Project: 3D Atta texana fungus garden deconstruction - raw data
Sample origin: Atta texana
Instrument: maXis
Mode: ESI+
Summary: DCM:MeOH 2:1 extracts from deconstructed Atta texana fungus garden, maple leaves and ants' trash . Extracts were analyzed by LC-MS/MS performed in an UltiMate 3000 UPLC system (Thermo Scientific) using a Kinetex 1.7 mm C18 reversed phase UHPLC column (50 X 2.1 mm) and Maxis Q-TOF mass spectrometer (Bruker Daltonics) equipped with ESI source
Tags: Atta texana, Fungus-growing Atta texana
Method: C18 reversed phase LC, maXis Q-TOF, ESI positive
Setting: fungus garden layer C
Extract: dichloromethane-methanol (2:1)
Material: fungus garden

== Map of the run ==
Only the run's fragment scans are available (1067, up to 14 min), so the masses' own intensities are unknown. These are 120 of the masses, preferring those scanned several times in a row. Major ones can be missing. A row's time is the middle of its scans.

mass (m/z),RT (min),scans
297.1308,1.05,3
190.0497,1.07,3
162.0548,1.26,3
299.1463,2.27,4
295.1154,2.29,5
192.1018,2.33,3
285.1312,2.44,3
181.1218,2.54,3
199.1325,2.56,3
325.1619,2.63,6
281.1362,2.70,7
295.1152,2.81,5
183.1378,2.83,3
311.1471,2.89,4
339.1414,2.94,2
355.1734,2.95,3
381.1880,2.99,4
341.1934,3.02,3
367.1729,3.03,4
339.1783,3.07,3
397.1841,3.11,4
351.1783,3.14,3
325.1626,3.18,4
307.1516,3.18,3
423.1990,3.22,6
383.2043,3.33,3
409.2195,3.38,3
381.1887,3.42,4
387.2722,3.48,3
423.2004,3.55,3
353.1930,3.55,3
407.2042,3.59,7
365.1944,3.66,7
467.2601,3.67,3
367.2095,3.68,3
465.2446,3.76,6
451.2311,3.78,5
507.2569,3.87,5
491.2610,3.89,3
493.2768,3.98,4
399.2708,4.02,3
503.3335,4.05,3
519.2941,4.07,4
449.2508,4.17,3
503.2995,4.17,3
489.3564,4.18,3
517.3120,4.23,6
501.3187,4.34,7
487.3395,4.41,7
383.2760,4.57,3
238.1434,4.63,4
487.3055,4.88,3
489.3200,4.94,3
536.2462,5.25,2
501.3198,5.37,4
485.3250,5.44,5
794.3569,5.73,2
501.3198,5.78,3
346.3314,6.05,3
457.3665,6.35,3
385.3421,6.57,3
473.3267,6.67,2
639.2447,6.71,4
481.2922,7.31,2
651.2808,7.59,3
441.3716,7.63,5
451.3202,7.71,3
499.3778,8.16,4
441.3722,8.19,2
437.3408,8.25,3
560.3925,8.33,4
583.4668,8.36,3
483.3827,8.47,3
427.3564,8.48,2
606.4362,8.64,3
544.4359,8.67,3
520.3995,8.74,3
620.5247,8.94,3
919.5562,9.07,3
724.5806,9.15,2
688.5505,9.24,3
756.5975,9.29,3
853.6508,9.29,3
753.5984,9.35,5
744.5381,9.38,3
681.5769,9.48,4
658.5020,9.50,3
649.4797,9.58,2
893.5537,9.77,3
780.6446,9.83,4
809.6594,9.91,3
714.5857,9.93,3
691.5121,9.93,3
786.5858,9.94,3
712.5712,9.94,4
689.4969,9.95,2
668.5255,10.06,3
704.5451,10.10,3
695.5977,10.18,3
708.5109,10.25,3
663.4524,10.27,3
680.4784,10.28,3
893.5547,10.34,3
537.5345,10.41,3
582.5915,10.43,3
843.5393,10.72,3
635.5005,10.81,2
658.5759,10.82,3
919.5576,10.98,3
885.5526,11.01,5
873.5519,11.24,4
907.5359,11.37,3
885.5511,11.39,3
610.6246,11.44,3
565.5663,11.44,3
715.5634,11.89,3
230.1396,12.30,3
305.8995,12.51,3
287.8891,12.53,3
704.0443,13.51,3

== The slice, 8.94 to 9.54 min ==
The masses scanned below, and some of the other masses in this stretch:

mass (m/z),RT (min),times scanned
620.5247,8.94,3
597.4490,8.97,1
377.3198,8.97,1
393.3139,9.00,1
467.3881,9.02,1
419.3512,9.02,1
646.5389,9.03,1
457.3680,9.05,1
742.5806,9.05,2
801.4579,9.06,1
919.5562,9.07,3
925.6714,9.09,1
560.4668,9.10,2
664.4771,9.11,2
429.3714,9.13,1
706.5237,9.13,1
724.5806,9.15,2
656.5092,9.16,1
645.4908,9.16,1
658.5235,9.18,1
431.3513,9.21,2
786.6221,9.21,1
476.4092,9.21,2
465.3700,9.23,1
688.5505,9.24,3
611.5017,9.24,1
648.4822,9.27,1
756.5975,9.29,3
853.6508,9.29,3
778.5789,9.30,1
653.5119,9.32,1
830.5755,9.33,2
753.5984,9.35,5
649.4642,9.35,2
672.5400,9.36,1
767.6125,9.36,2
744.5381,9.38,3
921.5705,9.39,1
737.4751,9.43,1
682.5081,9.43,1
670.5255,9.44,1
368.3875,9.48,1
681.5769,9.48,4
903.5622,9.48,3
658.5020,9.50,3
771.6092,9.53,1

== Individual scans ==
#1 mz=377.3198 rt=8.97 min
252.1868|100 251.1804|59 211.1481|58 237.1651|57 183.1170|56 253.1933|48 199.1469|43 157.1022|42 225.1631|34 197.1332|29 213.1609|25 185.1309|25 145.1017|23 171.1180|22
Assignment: Tentative composition C28H41+.
Peak assignments: 252.1868 C19H24+• | 251.1804 C19H23+ | 225.1631 C17H21+ | 211.1481 C16H19+ | 199.1469 C15H19+ | 197.1332 C15H17+ | 183.1170 C14H15+ | 145.1017 C11H13+
Possible structures (probability): 0.08 CC(C)C(C)C=CC(C)C1CC=C2C3=C(CCC21C)C1(C)CCC(O)CC1=CC3 as [M+H-H2O]+ | 0.07 CC(C)C(C)C=CC(C)C1CCC2C3=CC=C4C=CCCC4(C)C3=CCC21C as [M+H]+ | 0.85 not listed

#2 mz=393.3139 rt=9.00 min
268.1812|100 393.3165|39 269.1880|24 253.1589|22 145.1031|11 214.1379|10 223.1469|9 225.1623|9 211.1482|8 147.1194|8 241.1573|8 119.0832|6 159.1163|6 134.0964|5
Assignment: Formula candidates: C28H41O+ 0.71. If C28H41O+: fragments: 253.1589 C18H21O+, 241.1573 C17H21O+, 223.1469 C17H19+, 211.1482 C16H19+, 159.1163 C12H15+.

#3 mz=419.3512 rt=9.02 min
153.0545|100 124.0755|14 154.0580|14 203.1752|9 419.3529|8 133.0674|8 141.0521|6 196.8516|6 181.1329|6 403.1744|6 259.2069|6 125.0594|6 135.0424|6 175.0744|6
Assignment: Tentative composition C27H47O3+. Likely class: Prenol lipids.
Peak assignments: 419.3529 C27H47O3+ (precursor) | 175.0744 C11H11O2+ | 153.0545 C8H9O3+ | 125.0594 C7H9O2+

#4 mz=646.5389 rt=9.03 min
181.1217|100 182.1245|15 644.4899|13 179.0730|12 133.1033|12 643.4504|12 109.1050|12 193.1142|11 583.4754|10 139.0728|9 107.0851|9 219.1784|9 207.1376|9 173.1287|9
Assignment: Tentative composition C40H72NO5+.
Peak assignments: 207.1376 C13H19O2+ | 181.1217 C11H17O2+ | 179.0730 C13H9N+• | 107.0851 C8H11+

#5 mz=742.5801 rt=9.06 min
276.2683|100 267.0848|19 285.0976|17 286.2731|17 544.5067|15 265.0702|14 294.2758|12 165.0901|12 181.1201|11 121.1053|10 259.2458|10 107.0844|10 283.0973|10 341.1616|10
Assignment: Probably HexCer 36:2;O3, C42H79NO9, as [M+H]+.
Peak assignments: 544.5067 C36H66NO2+ | 286.2731 C17H36NO2+ | 285.0976 C13H17O7+ | 283.0973 C17H15O4+ | 276.2683 C19H34N+ | 267.0848 C13H15O6+ | 265.0702 C13H13O6+ | 165.0901 C10H13O2+ | 107.0844 C8H11+

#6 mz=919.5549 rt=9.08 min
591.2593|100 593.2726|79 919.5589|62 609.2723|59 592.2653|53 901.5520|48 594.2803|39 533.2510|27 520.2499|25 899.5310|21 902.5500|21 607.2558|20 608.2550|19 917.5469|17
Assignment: Tentative composition C55H75N4O8+.
Peak assignments: 919.5589 C55H75N4O8+ (precursor) | 902.5500 C55H74N4O7+• | 609.2723 C35H37N4O6+ | 607.2558 C35H35N4O6+ | 594.2803 C32H40N3O8+ | 592.2653 C32H38N3O8+ | 591.2593 C35H35N4O5+ | 533.2510 C32H37O7+ | 520.2499 C34H34NO4+

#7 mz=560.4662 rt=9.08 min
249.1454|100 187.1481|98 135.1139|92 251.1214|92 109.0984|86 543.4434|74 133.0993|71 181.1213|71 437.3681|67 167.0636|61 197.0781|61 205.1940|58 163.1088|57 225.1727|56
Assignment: Tentative composition C35H62NO4+. Much of the strong signal is not assigned to this ion.

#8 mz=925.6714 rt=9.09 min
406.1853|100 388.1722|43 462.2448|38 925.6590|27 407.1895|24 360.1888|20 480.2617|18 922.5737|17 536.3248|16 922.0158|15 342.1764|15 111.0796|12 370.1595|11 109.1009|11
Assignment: Low-mass fragments fit 109.1009 C8H13+.

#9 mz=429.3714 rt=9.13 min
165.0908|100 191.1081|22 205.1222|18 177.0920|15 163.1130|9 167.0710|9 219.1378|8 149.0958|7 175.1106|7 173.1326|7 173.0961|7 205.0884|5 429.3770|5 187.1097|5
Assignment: Composition C29H49O2+; not identified further. Likely class: Prenol lipids. This scan alone may not settle the call.
Peak assignments: 429.3770 C29H49O2+ (precursor) | 219.1378 C14H19O2+ | 205.1222 C13H17O2+ | 175.1106 C12H15O+ | 173.1326 C13H17+ | 173.0961 C12H13O+ | 165.0908 C10H13O2+ | 149.0958 C10H13O+

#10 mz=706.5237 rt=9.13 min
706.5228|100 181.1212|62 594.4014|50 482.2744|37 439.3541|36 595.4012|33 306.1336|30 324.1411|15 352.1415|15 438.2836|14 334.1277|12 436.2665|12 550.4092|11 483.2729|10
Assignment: No confident match or formula.

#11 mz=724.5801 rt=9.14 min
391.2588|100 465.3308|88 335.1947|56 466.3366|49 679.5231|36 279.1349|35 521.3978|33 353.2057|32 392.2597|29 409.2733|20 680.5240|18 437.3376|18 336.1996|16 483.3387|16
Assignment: Neutral losses: C2H7N to 679.5231.

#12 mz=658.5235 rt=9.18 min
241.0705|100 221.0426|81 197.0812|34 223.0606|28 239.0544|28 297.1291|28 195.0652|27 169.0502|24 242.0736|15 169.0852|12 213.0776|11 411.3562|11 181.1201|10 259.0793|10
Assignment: Tentative composition C37H72NO8+.
Peak assignments: 241.0705 C11H13O6+ | 239.0544 C11H11O6+ | 223.0606 C11H11O5+ | 213.0776 C13H11NO2+• | 197.0812 C10H13O4+ | 195.0652 C10H11O4+ | 169.0852 C9H13O3+ | 169.0502 C8H9O4+

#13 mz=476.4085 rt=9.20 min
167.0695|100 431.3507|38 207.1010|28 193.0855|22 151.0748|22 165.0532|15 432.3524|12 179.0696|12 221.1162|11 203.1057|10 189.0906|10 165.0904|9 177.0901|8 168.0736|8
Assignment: Tentative composition C30H54NO3+. This scan alone may not settle the call.
Peak assignments: 431.3507 C28H47O3+ (loss of C2H7N) | 221.1162 C13H17O3+ | 207.1010 C12H15O3+ | 203.1057 C13H15O2+ | 193.0855 C11H13O3+ | 189.0906 C12H13O2+ | 179.0696 C10H11O3+ | 177.0901 C11H13O2+ | 167.0695 C9H11O3+ | 165.0904 C10H13O2+ | 151.0748 C9H11O2+

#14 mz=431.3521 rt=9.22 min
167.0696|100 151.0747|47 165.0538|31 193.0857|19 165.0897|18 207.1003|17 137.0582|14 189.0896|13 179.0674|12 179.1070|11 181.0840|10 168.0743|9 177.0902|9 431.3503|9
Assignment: Tentative composition C28H47O3+. May be an in-source fragment.
Peak assignments: 431.3503 C28H47O3+ (precursor) | 207.1003 C12H15O3+ | 193.0857 C11H13O3+ | 179.1070 C11H15O2+ | 177.0902 C11H13O2+ | 167.0696 C9H11O3+ | 165.0538 C9H9O3+ | 151.0747 C9H11O2+

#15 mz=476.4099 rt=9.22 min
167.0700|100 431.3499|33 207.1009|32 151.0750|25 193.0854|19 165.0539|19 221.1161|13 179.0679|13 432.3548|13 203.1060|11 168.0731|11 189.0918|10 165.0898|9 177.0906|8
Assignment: Tentative composition C30H54NO3+. This scan alone may not settle the call.
Peak assignments: 431.3499 C28H47O3+ (loss of C2H7N) | 221.1161 C13H17O3+ | 207.1009 C12H15O3+ | 203.1060 C13H15O2+ | 193.0854 C11H13O3+ | 189.0918 C12H13O2+ | 177.0906 C11H13O2+ | 167.0700 C9H11O3+ | 165.0539 C9H9O3+ | 151.0750 C9H11O2+

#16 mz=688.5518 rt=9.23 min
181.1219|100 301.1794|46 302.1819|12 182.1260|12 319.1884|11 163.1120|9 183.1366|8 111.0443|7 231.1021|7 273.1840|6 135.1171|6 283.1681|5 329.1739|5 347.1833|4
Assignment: Tentative composition C42H74NO6+. This scan alone may not settle the call.
Peak assignments: 347.1833 C20H27O5+ | 329.1739 C20H25O4+ | 319.1884 C19H27O4+ | 301.1794 C19H25O3+ | 283.1681 C19H23O2+ | 273.1840 C18H25O2+ | 231.1021 C14H15O3+ | 181.1219 C11H17O2+ | 163.1120 C11H15O+ | 135.1171 C10H15+ | 111.0443 C6H7O2+

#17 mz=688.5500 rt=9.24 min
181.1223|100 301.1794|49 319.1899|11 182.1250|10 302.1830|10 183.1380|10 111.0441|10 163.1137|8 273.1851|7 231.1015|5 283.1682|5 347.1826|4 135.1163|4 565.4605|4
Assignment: Tentative composition C42H74NO6+. This scan alone may not settle the call.
Peak assignments: 319.1899 C19H27O4+ | 301.1794 C19H25O3+ | 283.1682 C19H23O2+ | 273.1851 C18H25O2+ | 231.1015 C14H15O3+ | 183.1380 C11H19O2+ | 181.1223 C11H17O2+ | 111.0441 C6H7O2+

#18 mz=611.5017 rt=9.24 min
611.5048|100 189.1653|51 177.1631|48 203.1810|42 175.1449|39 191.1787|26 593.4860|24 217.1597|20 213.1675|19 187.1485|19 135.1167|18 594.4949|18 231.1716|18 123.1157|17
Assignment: Composition C40H67O4+; not identified further. This scan alone may not settle the call.

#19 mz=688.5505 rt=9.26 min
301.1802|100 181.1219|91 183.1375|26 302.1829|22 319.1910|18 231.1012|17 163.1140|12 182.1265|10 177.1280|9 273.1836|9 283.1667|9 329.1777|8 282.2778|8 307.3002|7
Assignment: Tentative composition C42H74NO6+. This scan alone may not settle the call.
Peak assignments: 319.1910 C19H27O4+ | 307.3002 C21H39O+ | 301.1802 C19H25O3+ | 282.2778 C18H36NO+ | 273.1836 C18H25O2+ | 231.1012 C14H15O3+ | 183.1375 C11H19O2+ | 181.1219 C11H17O2+ | 177.1280 C12H17O+

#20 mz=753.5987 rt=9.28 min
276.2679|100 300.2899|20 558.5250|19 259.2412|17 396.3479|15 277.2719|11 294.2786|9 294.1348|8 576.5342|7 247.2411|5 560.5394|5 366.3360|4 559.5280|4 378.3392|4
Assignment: Probably HexCer 37:4;O2, C43H77NO8, as [M+NH4]+.
Peak assignments: 576.5342 C37H70NO3+ | 560.5394 C37H70NO2+ | 558.5250 C37H68NO2+ | 396.3479 C24H46NO3+ | 366.3360 C23H44NO2+ | 300.2899 C18H38NO2+ | 294.2786 C19H36NO+ | 294.1348 C15H20NO5+ | 276.2679 C19H34N+ | 259.2412 C19H31+ | 247.2411 C18H31+

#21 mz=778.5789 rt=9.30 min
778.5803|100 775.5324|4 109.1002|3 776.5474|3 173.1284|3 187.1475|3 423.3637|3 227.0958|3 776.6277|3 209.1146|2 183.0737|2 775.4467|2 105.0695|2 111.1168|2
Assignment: Tentative composition C43H81NNaO9+. This scan alone may not settle the call.
Peak assignments: 778.5803 C43H81NNaO9+ (precursor) | 423.3637 C30H47O+ | 209.1146 C10H18NaO3+ | 187.1475 C14H19+ | 111.1168 C8H15+ | 109.1002 C8H13+ | 105.0695 C8H9+

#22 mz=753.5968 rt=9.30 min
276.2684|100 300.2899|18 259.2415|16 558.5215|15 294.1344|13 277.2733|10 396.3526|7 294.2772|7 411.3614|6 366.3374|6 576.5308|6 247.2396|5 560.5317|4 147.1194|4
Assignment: Probably HexCer 37:4;O2, C43H77NO8, as [M+NH4]+.
Peak assignments: 411.3614 C29H47O+ | 366.3374 C23H44NO2+ | 300.2899 C18H38NO2+ | 294.1344 C15H20NO5+ | 276.2684 C19H34N+ | 259.2415 C19H31+

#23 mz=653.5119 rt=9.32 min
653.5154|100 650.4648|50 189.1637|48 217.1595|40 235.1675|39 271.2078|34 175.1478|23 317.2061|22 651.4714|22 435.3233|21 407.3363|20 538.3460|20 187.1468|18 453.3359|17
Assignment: Ion C42H69O5+, likely [M+H]+ of C42H68O5; structure open.

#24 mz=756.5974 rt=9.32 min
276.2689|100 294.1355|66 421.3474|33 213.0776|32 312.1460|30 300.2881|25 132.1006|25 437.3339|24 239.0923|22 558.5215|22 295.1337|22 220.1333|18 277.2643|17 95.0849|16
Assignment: Tentative composition C43H82NO9+.
Peak assignments: 300.2881 C18H38NO2+ | 295.1337 C19H19O3+ | 276.2689 C19H34N+ | 239.0923 C12H15O5+ | 220.1333 C13H18NO2+ | 213.0776 C13H11NO2+• | 95.0849 C7H11+

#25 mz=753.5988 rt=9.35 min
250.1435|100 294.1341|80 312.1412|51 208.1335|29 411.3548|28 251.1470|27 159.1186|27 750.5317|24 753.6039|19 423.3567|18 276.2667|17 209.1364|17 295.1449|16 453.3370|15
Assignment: Tentative composition C43H81N2O8+. This scan alone may not settle the call.

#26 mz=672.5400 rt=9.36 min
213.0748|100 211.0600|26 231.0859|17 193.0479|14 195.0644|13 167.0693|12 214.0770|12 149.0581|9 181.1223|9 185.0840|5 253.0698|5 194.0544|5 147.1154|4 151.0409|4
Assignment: Tentative composition C38H74NO8+.
Peak assignments: 253.0698 C12H13O6+ | 231.0859 C10H15O6+ | 213.0748 C10H13O5+ | 211.0600 C10H11O5+ | 195.0644 C10H11O4+ | 181.1223 C11H17O2+ | 167.0693 C9H11O3+

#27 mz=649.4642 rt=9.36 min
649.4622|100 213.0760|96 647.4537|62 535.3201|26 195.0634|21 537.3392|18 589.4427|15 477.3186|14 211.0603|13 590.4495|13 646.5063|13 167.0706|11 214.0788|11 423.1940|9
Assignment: Neutral losses: C2H4O2 to 589.4427. Low-mass fragments fit 167.0706 C9H11O3+.

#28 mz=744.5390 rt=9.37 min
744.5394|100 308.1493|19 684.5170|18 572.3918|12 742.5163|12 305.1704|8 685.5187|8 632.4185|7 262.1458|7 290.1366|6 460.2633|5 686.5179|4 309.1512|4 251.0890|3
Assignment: Neutral losses: C2H4O2 to 684.5170.

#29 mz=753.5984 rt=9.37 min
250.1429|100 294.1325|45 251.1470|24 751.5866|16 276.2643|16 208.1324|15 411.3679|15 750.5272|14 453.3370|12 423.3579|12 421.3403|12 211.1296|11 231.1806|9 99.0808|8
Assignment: A weak lead: HexCer 37:4;O2, C43H77NO8, [M+NH4]+. This scan alone may not settle the call.
Peak assignments: 423.3579 C25H47N2O3+ | 421.3403 C25H45N2O3+ | 294.1325 C15H20NO5+ | 250.1429 C14H20NO3+ | 211.1296 C7H19N2O5+ | 208.1324 C12H18NO2+ | 99.0808 C6H11O+

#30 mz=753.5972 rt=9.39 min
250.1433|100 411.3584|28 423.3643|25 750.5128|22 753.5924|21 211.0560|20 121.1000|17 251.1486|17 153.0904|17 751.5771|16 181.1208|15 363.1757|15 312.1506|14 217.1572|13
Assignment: Probably HexCer 37:4;O2, C43H77NO8, as [M+NH4]+. This scan alone may not settle the call.
Peak assignments: 753.5924 C43H81N2O8+ (precursor) | 411.3584 C24H47N2O3+ | 312.1506 C23H20O+• | 250.1433 C14H20NO3+ | 211.0560 C5H11N2O7+ | 153.0904 C9H13O2+

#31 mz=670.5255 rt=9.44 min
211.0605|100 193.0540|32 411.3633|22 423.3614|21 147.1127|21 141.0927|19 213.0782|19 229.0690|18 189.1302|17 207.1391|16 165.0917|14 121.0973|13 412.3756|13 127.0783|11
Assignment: Tentative composition C38H72NO8+. This scan alone may not settle the call.

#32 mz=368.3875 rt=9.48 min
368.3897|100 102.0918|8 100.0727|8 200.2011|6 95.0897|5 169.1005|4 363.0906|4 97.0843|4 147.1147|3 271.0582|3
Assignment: Tentative composition C24H50NO+.

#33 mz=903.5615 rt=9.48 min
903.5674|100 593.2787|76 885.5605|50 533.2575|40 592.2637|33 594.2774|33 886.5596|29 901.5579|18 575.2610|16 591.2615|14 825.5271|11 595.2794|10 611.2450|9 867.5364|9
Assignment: Tentative composition C55H75N4O7+.
Peak assignments: 903.5674 C55H75N4O7+ (precursor) | 886.5596 C55H74N4O6+• | 867.5364 C55H71N4O5+ (loss of 2 H2O) | 593.2787 C37H39NO6+• | 591.2615 C35H35N4O5+ | 575.2610 C32H37N3O7+• | 533.2575 C35H35NO4+•

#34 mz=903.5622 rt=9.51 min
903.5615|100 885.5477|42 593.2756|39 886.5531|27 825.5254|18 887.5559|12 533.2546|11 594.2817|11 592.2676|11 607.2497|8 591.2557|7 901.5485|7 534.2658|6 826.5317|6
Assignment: Ion C55H75N4O7+, likely [M+H]+ of C55H74N4O7; structure open. Likely class: Tetrapyrroles and derivatives.
Peak assignments: 903.5615 C55H75N4O7+ (precursor) | 885.5477 C55H73N4O6+ (loss of H2O) | 825.5254 C50H71N3O7+• | 593.2756 C35H37N4O5+ | 592.2676 C37H38NO6+ | 534.2658 C35H36NO4+

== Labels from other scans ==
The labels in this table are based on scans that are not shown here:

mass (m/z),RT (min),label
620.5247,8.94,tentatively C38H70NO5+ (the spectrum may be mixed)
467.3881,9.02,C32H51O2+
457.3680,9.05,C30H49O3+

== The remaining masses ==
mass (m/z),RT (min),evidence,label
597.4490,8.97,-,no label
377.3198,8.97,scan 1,tentatively C28H41+
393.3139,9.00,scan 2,no label
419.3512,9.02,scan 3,tentatively C27H47O3+
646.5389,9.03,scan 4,tentatively C40H72NO5+
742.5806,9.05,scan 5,"likely HexCer 36:2;O3, C42H79NO9 [M+H]+"
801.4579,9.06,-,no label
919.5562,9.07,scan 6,tentatively C55H75N4O8+
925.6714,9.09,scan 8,no label
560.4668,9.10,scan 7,tentatively C35H62NO4+ (the spectrum may be mixed)
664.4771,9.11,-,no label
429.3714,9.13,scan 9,probably C29H49O2+
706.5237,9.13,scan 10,no label
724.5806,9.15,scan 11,no label
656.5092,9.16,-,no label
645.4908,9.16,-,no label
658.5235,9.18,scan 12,tentatively C37H72NO8+
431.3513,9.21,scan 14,tentatively C28H47O3+
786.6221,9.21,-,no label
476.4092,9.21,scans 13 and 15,tentatively C30H54NO3+
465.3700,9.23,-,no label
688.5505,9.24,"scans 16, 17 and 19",tentatively C42H74NO6+
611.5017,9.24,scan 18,probably C40H67O4+
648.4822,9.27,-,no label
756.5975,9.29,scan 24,tentatively C43H82NO9+
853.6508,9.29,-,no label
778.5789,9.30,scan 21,tentatively C43H81NNaO9+
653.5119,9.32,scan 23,probably C42H68O5 [M+H]+
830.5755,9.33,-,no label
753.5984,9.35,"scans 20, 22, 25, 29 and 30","likely HexCer 37:4;O2, C43H77NO8 [M+NH4]+"
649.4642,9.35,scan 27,no label
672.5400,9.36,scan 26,tentatively C38H74NO8+
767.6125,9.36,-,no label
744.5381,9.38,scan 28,no label
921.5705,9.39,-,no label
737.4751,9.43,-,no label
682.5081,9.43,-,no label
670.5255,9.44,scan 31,tentatively C38H72NO8+
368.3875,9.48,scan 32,tentatively C24H50NO+
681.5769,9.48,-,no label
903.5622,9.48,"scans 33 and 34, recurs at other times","probably C55H74N4O7 [M+H]+ (perhaps background, or a peak's tail)"
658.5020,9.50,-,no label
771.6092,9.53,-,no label